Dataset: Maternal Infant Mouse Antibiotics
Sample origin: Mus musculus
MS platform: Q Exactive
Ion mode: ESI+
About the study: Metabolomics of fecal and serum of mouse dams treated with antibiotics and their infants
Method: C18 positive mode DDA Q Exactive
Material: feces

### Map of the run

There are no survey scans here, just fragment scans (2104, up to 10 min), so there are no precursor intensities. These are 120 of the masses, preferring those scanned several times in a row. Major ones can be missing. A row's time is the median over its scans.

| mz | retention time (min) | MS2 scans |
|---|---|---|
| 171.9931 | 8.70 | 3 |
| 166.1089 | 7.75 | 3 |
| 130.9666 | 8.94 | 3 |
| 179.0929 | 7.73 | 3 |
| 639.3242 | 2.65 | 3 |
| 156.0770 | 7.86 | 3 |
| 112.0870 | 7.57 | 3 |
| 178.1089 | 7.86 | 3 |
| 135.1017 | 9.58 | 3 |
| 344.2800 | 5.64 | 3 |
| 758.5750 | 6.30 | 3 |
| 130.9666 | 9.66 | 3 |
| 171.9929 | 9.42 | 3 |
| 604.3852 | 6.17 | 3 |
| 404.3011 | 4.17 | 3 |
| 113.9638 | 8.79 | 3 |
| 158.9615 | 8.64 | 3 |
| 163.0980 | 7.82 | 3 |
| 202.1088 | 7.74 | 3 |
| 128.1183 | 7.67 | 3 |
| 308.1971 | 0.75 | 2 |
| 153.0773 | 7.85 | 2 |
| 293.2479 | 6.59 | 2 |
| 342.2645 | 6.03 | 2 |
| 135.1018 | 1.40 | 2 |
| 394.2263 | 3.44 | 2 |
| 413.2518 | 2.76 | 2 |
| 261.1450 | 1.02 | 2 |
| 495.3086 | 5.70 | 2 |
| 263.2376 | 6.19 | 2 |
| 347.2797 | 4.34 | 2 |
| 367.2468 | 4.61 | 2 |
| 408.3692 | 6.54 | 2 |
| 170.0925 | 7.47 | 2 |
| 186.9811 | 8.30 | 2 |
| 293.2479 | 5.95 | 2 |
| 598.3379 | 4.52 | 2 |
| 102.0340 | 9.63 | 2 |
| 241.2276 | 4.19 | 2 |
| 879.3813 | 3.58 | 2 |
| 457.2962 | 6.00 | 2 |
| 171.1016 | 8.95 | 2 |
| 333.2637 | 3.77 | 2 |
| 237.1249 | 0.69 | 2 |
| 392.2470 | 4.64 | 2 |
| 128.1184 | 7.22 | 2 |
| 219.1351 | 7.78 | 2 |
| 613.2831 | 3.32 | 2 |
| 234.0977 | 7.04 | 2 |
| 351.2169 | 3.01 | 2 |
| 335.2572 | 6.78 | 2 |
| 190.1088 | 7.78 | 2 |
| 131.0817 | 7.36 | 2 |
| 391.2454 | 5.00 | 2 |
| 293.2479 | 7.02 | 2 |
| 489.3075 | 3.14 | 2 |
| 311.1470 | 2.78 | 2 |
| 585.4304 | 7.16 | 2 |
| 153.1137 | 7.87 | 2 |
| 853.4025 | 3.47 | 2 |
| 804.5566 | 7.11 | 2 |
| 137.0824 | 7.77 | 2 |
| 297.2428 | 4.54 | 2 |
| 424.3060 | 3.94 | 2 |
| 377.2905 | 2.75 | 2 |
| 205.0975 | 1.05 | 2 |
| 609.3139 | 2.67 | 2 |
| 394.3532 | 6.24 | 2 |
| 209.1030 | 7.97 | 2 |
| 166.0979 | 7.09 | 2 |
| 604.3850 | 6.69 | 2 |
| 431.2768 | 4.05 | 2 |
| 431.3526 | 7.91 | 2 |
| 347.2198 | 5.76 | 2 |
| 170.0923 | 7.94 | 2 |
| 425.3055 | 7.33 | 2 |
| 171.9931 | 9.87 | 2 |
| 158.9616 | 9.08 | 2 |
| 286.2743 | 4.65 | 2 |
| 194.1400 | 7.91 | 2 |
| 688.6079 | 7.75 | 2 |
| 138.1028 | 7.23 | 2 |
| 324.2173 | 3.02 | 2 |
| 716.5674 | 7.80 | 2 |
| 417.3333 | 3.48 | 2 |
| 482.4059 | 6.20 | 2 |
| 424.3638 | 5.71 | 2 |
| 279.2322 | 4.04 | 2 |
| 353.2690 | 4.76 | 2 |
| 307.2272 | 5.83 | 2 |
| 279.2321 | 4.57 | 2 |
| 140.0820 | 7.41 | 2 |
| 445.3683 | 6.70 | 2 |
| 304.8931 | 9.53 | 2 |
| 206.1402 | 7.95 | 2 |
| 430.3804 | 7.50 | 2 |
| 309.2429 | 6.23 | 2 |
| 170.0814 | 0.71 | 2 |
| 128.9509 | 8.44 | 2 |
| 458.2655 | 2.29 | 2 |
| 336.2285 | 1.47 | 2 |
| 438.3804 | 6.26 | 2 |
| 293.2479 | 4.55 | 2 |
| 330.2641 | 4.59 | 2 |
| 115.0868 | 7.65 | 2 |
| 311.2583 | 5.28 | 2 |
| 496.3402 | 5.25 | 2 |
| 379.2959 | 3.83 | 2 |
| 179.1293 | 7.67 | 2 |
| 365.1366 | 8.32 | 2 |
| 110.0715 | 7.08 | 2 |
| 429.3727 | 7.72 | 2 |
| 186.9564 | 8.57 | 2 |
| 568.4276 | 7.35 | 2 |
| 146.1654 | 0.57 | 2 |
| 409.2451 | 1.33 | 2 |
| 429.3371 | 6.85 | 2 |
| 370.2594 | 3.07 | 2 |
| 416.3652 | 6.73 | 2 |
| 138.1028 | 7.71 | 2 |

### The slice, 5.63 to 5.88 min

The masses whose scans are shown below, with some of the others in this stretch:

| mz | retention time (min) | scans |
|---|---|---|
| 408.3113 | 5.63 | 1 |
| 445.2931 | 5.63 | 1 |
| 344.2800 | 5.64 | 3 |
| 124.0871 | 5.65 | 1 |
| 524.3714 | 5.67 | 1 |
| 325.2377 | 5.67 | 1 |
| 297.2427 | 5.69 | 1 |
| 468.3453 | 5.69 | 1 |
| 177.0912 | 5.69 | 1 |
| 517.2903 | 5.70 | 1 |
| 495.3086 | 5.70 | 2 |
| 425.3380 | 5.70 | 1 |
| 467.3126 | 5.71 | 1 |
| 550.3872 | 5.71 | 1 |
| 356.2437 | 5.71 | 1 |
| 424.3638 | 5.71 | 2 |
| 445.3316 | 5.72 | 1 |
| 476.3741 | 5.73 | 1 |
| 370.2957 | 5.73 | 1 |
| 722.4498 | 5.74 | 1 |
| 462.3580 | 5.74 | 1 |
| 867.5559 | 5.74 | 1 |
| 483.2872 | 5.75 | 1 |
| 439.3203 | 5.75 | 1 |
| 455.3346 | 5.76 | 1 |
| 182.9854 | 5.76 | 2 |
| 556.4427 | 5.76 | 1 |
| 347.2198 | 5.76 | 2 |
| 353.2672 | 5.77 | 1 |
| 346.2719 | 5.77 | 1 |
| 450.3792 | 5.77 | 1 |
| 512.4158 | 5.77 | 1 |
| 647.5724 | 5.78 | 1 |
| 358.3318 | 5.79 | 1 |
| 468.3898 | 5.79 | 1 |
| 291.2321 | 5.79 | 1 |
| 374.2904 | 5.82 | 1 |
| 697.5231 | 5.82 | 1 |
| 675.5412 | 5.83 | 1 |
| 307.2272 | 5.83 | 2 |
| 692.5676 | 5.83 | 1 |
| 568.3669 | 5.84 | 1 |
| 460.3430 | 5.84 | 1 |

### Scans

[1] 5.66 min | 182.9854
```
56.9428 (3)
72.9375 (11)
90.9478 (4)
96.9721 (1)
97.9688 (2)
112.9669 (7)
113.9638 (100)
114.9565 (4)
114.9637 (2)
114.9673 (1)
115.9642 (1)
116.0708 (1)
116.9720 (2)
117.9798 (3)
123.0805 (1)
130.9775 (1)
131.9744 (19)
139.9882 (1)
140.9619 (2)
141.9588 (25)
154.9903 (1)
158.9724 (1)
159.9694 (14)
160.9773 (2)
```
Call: Reads as inorganic or metal-containing ion.

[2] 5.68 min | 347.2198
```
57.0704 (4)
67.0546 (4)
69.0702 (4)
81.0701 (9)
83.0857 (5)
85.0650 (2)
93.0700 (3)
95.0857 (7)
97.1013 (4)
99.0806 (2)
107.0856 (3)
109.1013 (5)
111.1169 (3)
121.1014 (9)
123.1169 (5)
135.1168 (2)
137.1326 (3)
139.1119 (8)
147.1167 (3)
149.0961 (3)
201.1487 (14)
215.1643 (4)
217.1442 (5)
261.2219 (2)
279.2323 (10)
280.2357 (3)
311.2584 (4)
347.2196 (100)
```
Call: Best ion formula, uncertain: C19H32NaO4+.
Fragment ions:
- 57.0704 C4H9+
- 67.0546 C5H7+
- 69.0702 C5H9+
- 81.0701 C6H9+
- 83.0857 C6H11+
- 85.0650 C5H9O+
- 93.0700 C7H9+
- 95.0857 C7H11+
- 97.1013 C7H13+
- 99.0806 C6H11O+
- 107.0856 C8H11+
- 109.1013 C8H13+
- 111.1169 C8H15+
- 121.1014 C9H13+
- 123.1169 C9H15+
- 135.1168 C10H15+
- 137.1326 C10H17+
- 139.1119 C9H15O+
- 147.1167 C11H15+
- 149.0961 C10H13O+
- 201.1487 C11H21O3+
- 215.1643 C12H23O3+
- 217.1442 C11H21O4+
- 261.2219 C18H29O+
- 279.2323 C18H31O2+
- 347.2196 C19H32NaO4+ precursor

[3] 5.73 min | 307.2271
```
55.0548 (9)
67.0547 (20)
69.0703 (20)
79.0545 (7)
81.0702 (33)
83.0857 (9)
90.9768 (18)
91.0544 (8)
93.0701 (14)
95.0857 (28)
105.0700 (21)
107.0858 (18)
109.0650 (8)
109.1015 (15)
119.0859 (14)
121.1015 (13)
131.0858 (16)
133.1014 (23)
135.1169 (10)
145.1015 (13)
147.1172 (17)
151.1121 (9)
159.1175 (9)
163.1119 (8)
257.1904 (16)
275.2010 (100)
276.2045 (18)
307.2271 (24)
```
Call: Ion formula C19H31O3+; adduct and structure open.
Chance of each structure for C19H30O3 [M+H]+:
- CCC=CCC1C(=O)C=CC1CCCCCCCC(=O)OC, p=0.10
- other, p=0.90
Fragment ions:
- 55.0548 C4H7+
- 67.0547 C5H7+
- 69.0703 C5H9+
- 79.0545 C6H7+
- 81.0702 C6H9+
- 83.0857 C6H11+
- 91.0544 C7H7+
- 93.0701 C7H9+
- 95.0857 C7H11+
- 105.0700 C8H9+
- 107.0858 C8H11+
- 109.0650 C7H9O+
- 109.1015 C8H13+
- 119.0859 C9H11+
- 121.1015 C9H13+
- 131.0858 C10H11+
- 133.1014 C10H13+
- 135.1169 C10H15+
- 145.1015 C11H13+
- 147.1172 C11H15+
- 151.1121 C10H15O+
- 159.1175 C12H15+
- 163.1119 C11H15O+
- 257.1904 C18H25O+
- 275.2010 C18H27O2+
- 307.2271 C19H31O3+ precursor

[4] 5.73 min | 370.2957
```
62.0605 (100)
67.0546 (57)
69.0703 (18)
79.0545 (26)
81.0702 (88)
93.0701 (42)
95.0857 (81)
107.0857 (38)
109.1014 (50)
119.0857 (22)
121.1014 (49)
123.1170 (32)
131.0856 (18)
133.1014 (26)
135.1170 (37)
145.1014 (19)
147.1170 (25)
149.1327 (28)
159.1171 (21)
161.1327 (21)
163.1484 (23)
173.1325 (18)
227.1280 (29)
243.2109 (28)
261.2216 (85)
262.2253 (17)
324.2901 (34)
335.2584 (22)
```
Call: Ion formula C21H40NO4+; adduct and structure open.
Fragment ions:
- 67.0546 C5H7+
- 69.0703 C5H9+
- 79.0545 C6H7+
- 81.0702 C6H9+
- 93.0701 C7H9+
- 95.0857 C7H11+
- 107.0857 C8H11+
- 109.1014 C8H13+
- 119.0857 C9H11+
- 121.1014 C9H13+
- 123.1170 C9H15+
- 131.0856 C10H11+
- 133.1014 C10H13+
- 135.1170 C10H15+
- 145.1014 C11H13+
- 147.1170 C11H15+
- 149.1327 C11H17+
- 159.1171 C12H15+
- 161.1327 C12H17+
- 163.1484 C12H19+
- 173.1325 C13H17+
- 227.1280 C12H19O4+
- 243.2109 C18H27+
- 261.2216 C18H29O+
- 324.2901 C20H38NO2+
- 335.2584 C21H35O3+

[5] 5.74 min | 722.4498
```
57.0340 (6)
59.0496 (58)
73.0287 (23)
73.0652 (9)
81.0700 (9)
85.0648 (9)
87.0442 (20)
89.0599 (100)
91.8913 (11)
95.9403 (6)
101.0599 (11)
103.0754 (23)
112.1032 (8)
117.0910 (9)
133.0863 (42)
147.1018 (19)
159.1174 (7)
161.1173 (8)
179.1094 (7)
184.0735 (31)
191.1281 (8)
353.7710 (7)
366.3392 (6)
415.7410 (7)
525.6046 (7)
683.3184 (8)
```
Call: Small ions: 161.1173 C8H17O3+, 159.1174 C12H15+, 147.1018 C7H15O3+, 133.0863 C6H13O3+, 117.0910 C6H13O2+, 103.0754 C5H11O2+, 101.0599 C5H9O2+, 89.0599 C4H9O2+, 87.0442 C4H7O2+, 85.0648 C5H9O+, 81.0700 C6H9+, 73.0652 C4H9O+, 73.0287 C3H5O2+, 59.0496 C3H7O+, 57.0340 C3H5O+. Formula candidates: C39H64NO11+ 0.18. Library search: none.

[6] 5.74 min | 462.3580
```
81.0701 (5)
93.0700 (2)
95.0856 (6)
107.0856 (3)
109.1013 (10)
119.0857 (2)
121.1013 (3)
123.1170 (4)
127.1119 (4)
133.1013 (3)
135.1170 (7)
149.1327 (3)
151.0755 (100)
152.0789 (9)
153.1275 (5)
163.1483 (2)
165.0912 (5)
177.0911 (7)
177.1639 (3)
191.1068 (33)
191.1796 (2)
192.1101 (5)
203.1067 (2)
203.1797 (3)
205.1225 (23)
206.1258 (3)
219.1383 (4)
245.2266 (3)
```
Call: Ion C28H48NO4+, likely [M+NH4]+ of C28H44O4; structure open.
Fragment ions:
- 81.0701 C6H9+
- 95.0856 C7H11+
- 109.1013 C8H13+
- 123.1170 C9H15+
- 135.1170 C10H15+
- 151.0755 C9H11O2+
- 153.1275 C10H17O+
- 165.0912 C10H13O2+
- 177.0911 C11H13O2+
- 191.1068 C12H15O2+
- 205.1225 C13H17O2+

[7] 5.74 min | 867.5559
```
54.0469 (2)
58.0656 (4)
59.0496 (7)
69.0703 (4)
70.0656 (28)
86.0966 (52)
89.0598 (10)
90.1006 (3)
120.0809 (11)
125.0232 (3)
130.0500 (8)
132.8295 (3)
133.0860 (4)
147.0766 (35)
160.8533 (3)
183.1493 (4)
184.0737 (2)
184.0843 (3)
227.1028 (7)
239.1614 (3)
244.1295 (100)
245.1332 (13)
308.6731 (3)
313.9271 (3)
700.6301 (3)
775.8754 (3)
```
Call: Small ions: 147.0766 C5H11N2O3+, 130.0500 C5H8NO3+, 120.0809 C8H10N+, 89.0598 C4H9O2+, 86.0966 C5H12N+, 70.0656 C4H8N+, 59.0496 C3H7O+. No confident formula. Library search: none.

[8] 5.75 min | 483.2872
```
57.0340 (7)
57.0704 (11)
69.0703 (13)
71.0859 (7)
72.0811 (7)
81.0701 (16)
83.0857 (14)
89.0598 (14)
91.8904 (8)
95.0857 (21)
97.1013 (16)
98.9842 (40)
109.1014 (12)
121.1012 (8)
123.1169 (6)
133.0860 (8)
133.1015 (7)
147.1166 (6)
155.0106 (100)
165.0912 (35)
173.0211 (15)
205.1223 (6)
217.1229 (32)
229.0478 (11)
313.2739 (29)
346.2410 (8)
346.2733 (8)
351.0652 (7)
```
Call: Appears at about the same time as scan 6, and the two masses fit one molecule, C28H44O4, as [M+NH4]+ there and [M+K]+ here. So this ion is probably C28H44KO4+.
Fragment ions:
- 57.0340 C3H5O+
- 57.0704 C4H9+
- 69.0703 C5H9+
- 71.0859 C5H11+
- 81.0701 C6H9+
- 83.0857 C6H11+
- 95.0857 C7H11+
- 97.1013 C7H13+
- 98.9842 C2H4KO2+
- 109.1014 C8H13+
- 121.1012 C9H13+
- 123.1169 C9H15+
- 133.1015 C10H13+
- 147.1166 C11H15+
- 155.0106 C5H8KO3+
- 165.0912 C10H13O2+
- 173.0211 C5H10KO4+
- 205.1223 C13H17O2+
- 217.1229 C14H17O2+
- 313.2739 C19H37O3+

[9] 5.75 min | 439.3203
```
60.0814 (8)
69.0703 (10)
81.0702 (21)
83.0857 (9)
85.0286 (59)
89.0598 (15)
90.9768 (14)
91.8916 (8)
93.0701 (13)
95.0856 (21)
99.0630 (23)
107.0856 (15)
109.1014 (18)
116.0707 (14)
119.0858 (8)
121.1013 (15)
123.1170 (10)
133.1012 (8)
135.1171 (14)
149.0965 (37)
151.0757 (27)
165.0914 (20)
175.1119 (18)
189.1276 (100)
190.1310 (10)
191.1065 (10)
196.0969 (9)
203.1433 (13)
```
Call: Ion C29H43O3+, likely [M+H]+ of C29H42O3; structure open.
Chance of each structure for C29H42O3 [M+H]+:
- CC(=CCCC(C)=CCCC1(C)CCc2c(C)cc(C)c(C)c2O1)CCC=C(C)C(=O)O (in silico), p=0.06
- CC(=CCCC(C)=CCCC1(C)CCc2c(C)c(O)c(C)c(C)c2O1)CCC=C1COC1, p=0.04
- other, p=0.90
Fragment ions:
- 69.0703 C5H9+
- 81.0702 C6H9+
- 83.0857 C6H11+
- 85.0286 C4H5O2+
- 93.0701 C7H9+
- 95.0856 C7H11+
- 107.0856 C8H11+
- 109.1014 C8H13+
- 119.0858 C9H11+
- 121.1013 C9H13+
- 123.1170 C9H15+
- 133.1012 C10H13+
- 135.1171 C10H15+
- 149.0965 C10H13O+
- 151.0757 C9H11O2+
- 165.0914 C10H13O2+
- 175.1119 C12H15O+
- 189.1276 C13H17O+
- 191.1065 C12H15O2+
- 203.1433 C14H19O+

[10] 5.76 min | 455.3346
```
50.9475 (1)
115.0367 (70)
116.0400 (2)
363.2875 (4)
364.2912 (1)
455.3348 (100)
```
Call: Ion C24H48NaO6+, likely [M+Na]+ of C24H48O6; structure open.
Fragment ions:
- 115.0367 C3H8NaO3+
- 363.2875 C21H40NaO3+
- 455.3348 C24H48NaO6+ precursor

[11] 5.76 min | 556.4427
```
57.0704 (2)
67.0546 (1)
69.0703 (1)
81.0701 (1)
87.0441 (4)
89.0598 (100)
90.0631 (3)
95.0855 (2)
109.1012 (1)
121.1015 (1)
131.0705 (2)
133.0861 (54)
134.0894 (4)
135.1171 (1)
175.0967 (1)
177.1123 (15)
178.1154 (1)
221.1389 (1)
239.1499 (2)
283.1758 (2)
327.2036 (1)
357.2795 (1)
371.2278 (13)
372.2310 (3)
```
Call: [M+NH4]+ of C28H58O9; probably Octaethylene glycol monododecyl ether, CCCCCCCCCCCCOCCOCCOCCOCCOCCOCCOCCOCCO or a near isomer. Class: Organooxygen compounds.
Fragment ions:
- 89.0598 C4H9O2+
- 133.0861 C6H13O3+
- 177.1123 C8H17O4+
- 371.2278 C16H35O9+

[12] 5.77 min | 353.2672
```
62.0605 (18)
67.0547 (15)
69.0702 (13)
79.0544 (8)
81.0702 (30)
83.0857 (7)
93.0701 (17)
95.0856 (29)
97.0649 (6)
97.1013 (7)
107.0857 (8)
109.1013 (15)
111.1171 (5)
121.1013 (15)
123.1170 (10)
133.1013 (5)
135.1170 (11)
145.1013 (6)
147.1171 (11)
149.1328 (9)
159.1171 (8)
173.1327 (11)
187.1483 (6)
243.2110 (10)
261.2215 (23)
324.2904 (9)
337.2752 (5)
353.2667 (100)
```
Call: Small ions: 149.1328 C11H17+, 147.1171 C11H15+, 145.1013 C11H13+, 135.1170 C10H15+, 133.1013 C10H13+, 123.1170 C9H15+, 121.1013 C9H13+, 111.1171 C8H15+, 109.1013 C8H13+, 107.0857 C8H11+, 97.1013 C7H13+, 97.0649 C6H9O+, 95.0856 C7H11+, 93.0701 C7H9+, 83.0857 C6H11+, 81.0702 C6H9+, 79.0544 C6H7+, 69.0702 C5H9+, 67.0547 C5H7+, 62.0605 C2H8NO+. No confident formula. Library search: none.

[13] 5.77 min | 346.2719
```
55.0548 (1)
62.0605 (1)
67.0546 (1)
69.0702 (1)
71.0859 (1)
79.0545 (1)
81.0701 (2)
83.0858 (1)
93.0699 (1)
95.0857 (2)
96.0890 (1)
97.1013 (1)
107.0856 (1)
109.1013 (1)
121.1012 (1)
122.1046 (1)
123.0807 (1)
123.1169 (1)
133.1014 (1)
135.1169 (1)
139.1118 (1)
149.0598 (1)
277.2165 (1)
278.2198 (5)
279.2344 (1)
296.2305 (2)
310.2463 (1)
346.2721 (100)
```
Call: Best ion formula, uncertain: C20H37NNaO2+. This ion alone may not settle the call.
Fragment ions:
- 55.0548 C4H7+
- 62.0605 C2H8NO+
- 67.0546 C5H7+
- 69.0702 C5H9+
- 71.0859 C5H11+
- 79.0545 C6H7+
- 81.0701 C6H9+
- 83.0858 C6H11+
- 93.0699 C7H9+
- 95.0857 C7H11+
- 97.1013 C7H13+
- 107.0856 C8H11+
- 109.1013 C8H13+
- 121.1012 C9H13+
- 123.0807 C8H11O+
- 123.1169 C9H15+
- 133.1014 C10H13+
- 135.1169 C10H15+
- 139.1118 C9H15O+
- 277.2165 C18H29O2+
- 346.2721 C20H37NNaO2+ precursor

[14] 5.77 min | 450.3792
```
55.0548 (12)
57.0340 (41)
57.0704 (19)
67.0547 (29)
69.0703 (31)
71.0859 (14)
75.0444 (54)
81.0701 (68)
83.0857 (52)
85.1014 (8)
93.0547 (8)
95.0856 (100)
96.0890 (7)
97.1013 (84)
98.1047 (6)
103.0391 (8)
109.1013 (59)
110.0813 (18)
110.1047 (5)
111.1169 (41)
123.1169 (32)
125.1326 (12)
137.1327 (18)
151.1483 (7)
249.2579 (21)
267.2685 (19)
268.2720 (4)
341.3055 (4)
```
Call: Comes out with scan 10, and the two masses fit one molecule, C24H48O6, as [M+Na]+ there and [M+NH4]+ here. So this ion is probably C24H52NO6+.
Fragment ions:
- 55.0548 C4H7+
- 57.0340 C3H5O+
- 57.0704 C4H9+
- 67.0547 C5H7+
- 69.0703 C5H9+
- 71.0859 C5H11+
- 75.0444 C3H7O2+
- 81.0701 C6H9+
- 83.0857 C6H11+
- 85.1014 C6H13+
- 93.0547 C3H9O3+
- 95.0856 C7H11+
- 97.1013 C7H13+
- 103.0391 C4H7O3+
- 109.1013 C8H13+
- 111.1169 C8H15+
- 123.1169 C9H15+
- 125.1326 C9H17+
- 137.1327 C10H17+
- 151.1483 C11H19+

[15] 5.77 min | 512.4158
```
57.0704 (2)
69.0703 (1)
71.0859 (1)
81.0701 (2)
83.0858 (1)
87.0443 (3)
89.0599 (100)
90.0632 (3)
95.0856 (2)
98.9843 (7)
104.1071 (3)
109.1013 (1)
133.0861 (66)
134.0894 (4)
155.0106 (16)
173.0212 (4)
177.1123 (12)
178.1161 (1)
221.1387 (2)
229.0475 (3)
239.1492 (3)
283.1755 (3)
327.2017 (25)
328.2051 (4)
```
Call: Ion C26H58NO8+, likely [M+NH4]+ of C26H54O8; structure open.
Fragment ions:
- 89.0599 C4H9O2+
- 133.0861 C6H13O3+
- 177.1123 C8H17O4+
- 327.2017 C14H31O8+

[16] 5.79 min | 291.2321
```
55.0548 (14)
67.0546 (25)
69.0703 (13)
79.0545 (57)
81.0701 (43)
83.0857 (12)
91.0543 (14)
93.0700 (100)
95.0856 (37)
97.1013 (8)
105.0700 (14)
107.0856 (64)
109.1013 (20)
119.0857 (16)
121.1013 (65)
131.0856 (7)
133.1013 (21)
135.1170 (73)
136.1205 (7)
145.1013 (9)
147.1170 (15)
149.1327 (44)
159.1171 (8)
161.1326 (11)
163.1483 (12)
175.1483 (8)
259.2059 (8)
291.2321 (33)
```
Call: Ion formula C19H31O2+; adduct and structure open.
Fragment ions:
- 55.0548 C4H7+
- 67.0546 C5H7+
- 69.0703 C5H9+
- 79.0545 C6H7+
- 81.0701 C6H9+
- 83.0857 C6H11+
- 91.0543 C7H7+
- 93.0700 C7H9+
- 95.0856 C7H11+
- 97.1013 C7H13+
- 105.0700 C8H9+
- 107.0856 C8H11+
- 109.1013 C8H13+
- 119.0857 C9H11+
- 121.1013 C9H13+
- 131.0856 C10H11+
- 133.1013 C10H13+
- 135.1170 C10H15+
- 145.1013 C11H13+
- 147.1170 C11H15+
- 149.1327 C11H17+
- 159.1171 C12H15+
- 161.1326 C12H17+
- 163.1483 C12H19+
- 175.1483 C13H19+
- 259.2059 C18H27O+
- 291.2321 C19H31O2+ precursor

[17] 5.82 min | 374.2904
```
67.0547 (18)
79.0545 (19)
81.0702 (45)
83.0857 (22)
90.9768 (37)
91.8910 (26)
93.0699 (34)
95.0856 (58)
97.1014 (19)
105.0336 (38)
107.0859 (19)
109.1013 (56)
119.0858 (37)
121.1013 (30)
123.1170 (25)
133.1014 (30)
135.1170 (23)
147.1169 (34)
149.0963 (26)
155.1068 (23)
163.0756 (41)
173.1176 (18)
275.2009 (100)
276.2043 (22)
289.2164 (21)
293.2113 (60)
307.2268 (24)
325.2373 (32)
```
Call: Ion C20H40NO5+, likely [M+NH4]+ of C20H36O5; structure open.
Fragment ions:
- 67.0547 C5H7+
- 79.0545 C6H7+
- 81.0702 C6H9+
- 83.0857 C6H11+
- 93.0699 C7H9+
- 95.0856 C7H11+
- 97.1014 C7H13+
- 105.0336 C7H5O+
- 107.0859 C8H11+
- 109.1013 C8H13+
- 119.0858 C9H11+
- 121.1013 C9H13+
- 123.1170 C9H15+
- 133.1014 C10H13+
- 135.1170 C10H15+
- 147.1169 C11H15+
- 149.0963 C10H13O+
- 155.1068 C9H15O2+
- 163.0756 C10H11O2+
- 173.1176 C9H17O3+
- 275.2009 C18H27O2+
- 289.2164 C19H29O2+
- 293.2113 C18H29O3+
- 307.2268 C19H31O3+
- 325.2373 C19H33O4+

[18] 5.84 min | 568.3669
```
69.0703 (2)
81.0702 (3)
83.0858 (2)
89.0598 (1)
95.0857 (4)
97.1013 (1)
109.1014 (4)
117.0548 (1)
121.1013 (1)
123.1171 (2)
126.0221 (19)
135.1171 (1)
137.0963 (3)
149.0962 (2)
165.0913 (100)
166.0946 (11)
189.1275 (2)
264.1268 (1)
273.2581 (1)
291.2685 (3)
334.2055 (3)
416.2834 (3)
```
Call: Ion C31H54NO6S+, likely [M+H]+ of C31H53NO6S; structure open.
Chance of each structure for C31H53NO6S [M+H]+:
- Cc1c(C)c2c(c(C)c1O)CCC(C)(CCCC(C)CCCC(C)CCCC(C)C(=O)NCCS(=O)(=O)O)O2 (in silico), p=0.19
- other, p=0.81
Fragment ions:
- 95.0857 C7H11+
- 126.0221 C2H8NO3S+
- 165.0913 C10H13O2+

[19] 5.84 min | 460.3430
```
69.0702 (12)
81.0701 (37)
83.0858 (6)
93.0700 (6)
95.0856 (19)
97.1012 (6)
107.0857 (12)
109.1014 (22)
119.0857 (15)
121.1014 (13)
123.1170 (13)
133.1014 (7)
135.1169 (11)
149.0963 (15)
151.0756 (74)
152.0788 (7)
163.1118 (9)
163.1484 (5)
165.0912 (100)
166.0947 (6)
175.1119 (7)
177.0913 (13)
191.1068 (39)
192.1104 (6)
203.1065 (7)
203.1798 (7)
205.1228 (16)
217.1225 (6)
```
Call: Ion formula C28H46NO4+; adduct and structure open. Class: Prenol lipids.
Fragment ions:
- 69.0702 C5H9+
- 81.0701 C6H9+
- 83.0858 C6H11+
- 93.0700 C7H9+
- 95.0856 C7H11+
- 97.1012 C7H13+
- 107.0857 C8H11+
- 109.1014 C8H13+
- 119.0857 C9H11+
- 121.1014 C9H13+
- 123.1170 C9H15+
- 133.1014 C10H13+
- 135.1169 C10H15+
- 149.0963 C10H13O+
- 151.0756 C9H11O2+
- 163.1118 C11H15O+
- 163.1484 C12H19+
- 165.0912 C10H13O2+
- 175.1119 C12H15O+
- 177.0913 C11H13O2+
- 191.1068 C12H15O2+
- 203.1065 C13H15O2+
- 203.1798 C15H23+
- 205.1228 C13H17O2+
- 217.1225 C14H17O2+

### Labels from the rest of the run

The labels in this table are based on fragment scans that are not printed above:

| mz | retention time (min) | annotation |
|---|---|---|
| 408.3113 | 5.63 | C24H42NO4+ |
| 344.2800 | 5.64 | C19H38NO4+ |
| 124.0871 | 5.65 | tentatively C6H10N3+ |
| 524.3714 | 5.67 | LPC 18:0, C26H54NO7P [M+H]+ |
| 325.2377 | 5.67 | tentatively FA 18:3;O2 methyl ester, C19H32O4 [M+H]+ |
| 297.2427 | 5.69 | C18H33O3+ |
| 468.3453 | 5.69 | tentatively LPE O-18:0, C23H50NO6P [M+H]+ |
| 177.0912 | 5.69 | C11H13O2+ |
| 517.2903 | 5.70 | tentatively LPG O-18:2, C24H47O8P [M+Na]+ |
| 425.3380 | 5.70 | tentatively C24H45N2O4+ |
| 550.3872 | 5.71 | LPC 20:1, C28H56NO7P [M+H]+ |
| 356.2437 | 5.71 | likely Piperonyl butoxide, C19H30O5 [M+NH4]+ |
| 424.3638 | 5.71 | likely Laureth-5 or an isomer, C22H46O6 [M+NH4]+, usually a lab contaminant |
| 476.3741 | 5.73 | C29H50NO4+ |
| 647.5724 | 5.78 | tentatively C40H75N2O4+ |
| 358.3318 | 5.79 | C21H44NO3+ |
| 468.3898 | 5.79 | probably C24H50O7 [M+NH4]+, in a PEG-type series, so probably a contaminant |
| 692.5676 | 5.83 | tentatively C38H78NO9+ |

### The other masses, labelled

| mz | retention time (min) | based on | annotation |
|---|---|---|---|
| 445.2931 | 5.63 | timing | probably [M+K]+ of the molecule that gives 424.3638 (likely Laureth-5 or an isomer), usually a lab contaminant |
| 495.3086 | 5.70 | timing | probably [M+H]+ of the molecule that gives 517.2903 (tentatively LPG O-18:2) |
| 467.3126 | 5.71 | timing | probably [M+Na]+ of the molecule that gives 462.3580 (C28H44O4) |
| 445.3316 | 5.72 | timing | probably [M+H]+ of the molecule that gives 462.3580 (C28H44O4) |
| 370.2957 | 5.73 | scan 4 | C21H40NO4+ |
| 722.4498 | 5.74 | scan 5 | no label |
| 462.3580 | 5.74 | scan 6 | probably C28H44O4 [M+NH4]+ |
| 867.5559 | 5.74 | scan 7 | no label |
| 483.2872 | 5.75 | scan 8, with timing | probably [M+K]+ of the molecule that gives 462.3580 (C28H44O4) |
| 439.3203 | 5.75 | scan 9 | probably C29H42O3 [M+H]+ |
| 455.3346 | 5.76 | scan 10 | probably C24H48O6 [M+Na]+ |
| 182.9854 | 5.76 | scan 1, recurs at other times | probably an inorganic or metal-containing ion (perhaps background, or a peak's tail) |
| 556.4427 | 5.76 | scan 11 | likely Octaethylene glycol monododecyl ether or an isomer, C28H58O9 [M+NH4]+, usually a lab contaminant |
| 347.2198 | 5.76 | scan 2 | tentatively C19H32NaO4+ |
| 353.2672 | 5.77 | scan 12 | no label |
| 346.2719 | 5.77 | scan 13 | tentatively C20H37NNaO2+ |
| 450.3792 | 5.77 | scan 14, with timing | probably [M+NH4]+ of the molecule that gives 455.3346 (C24H48O6) |
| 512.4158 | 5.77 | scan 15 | probably C26H54O8 [M+NH4]+, in a PEG-type series, so probably a contaminant |
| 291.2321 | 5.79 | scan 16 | C19H31O2+ |
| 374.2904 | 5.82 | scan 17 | probably C20H36O5 [M+NH4]+ |
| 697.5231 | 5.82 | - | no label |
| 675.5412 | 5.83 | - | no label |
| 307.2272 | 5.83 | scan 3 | C19H31O3+ |
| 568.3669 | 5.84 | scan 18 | probably C31H53NO6S [M+H]+ |
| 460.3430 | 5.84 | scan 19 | C28H46NO4+ |

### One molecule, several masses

- At 5.70 min, 2 masses probably come from one molecule, tentatively LPG O-18:2 (C24H47O8P): 517.2903 [M+Na]+ and 495.3086 [M+H]+.
- At 5.71 min, 2 masses probably come from one molecule, likely Laureth-5 or an isomer (C22H46O6), usually a lab contaminant: 424.3638 [M+NH4]+ and 445.2931 [M+K]+.
- At 5.74 min, 4 masses probably come from one molecule, C28H44O4: 462.3580 [M+NH4]+, 445.3316 [M+H]+, 467.3126 [M+Na]+ and 483.2872 [M+K]+.
- At 5.76 min, 2 masses probably come from one molecule, C24H48O6: 455.3346 [M+Na]+ and 450.3792 [M+NH4]+.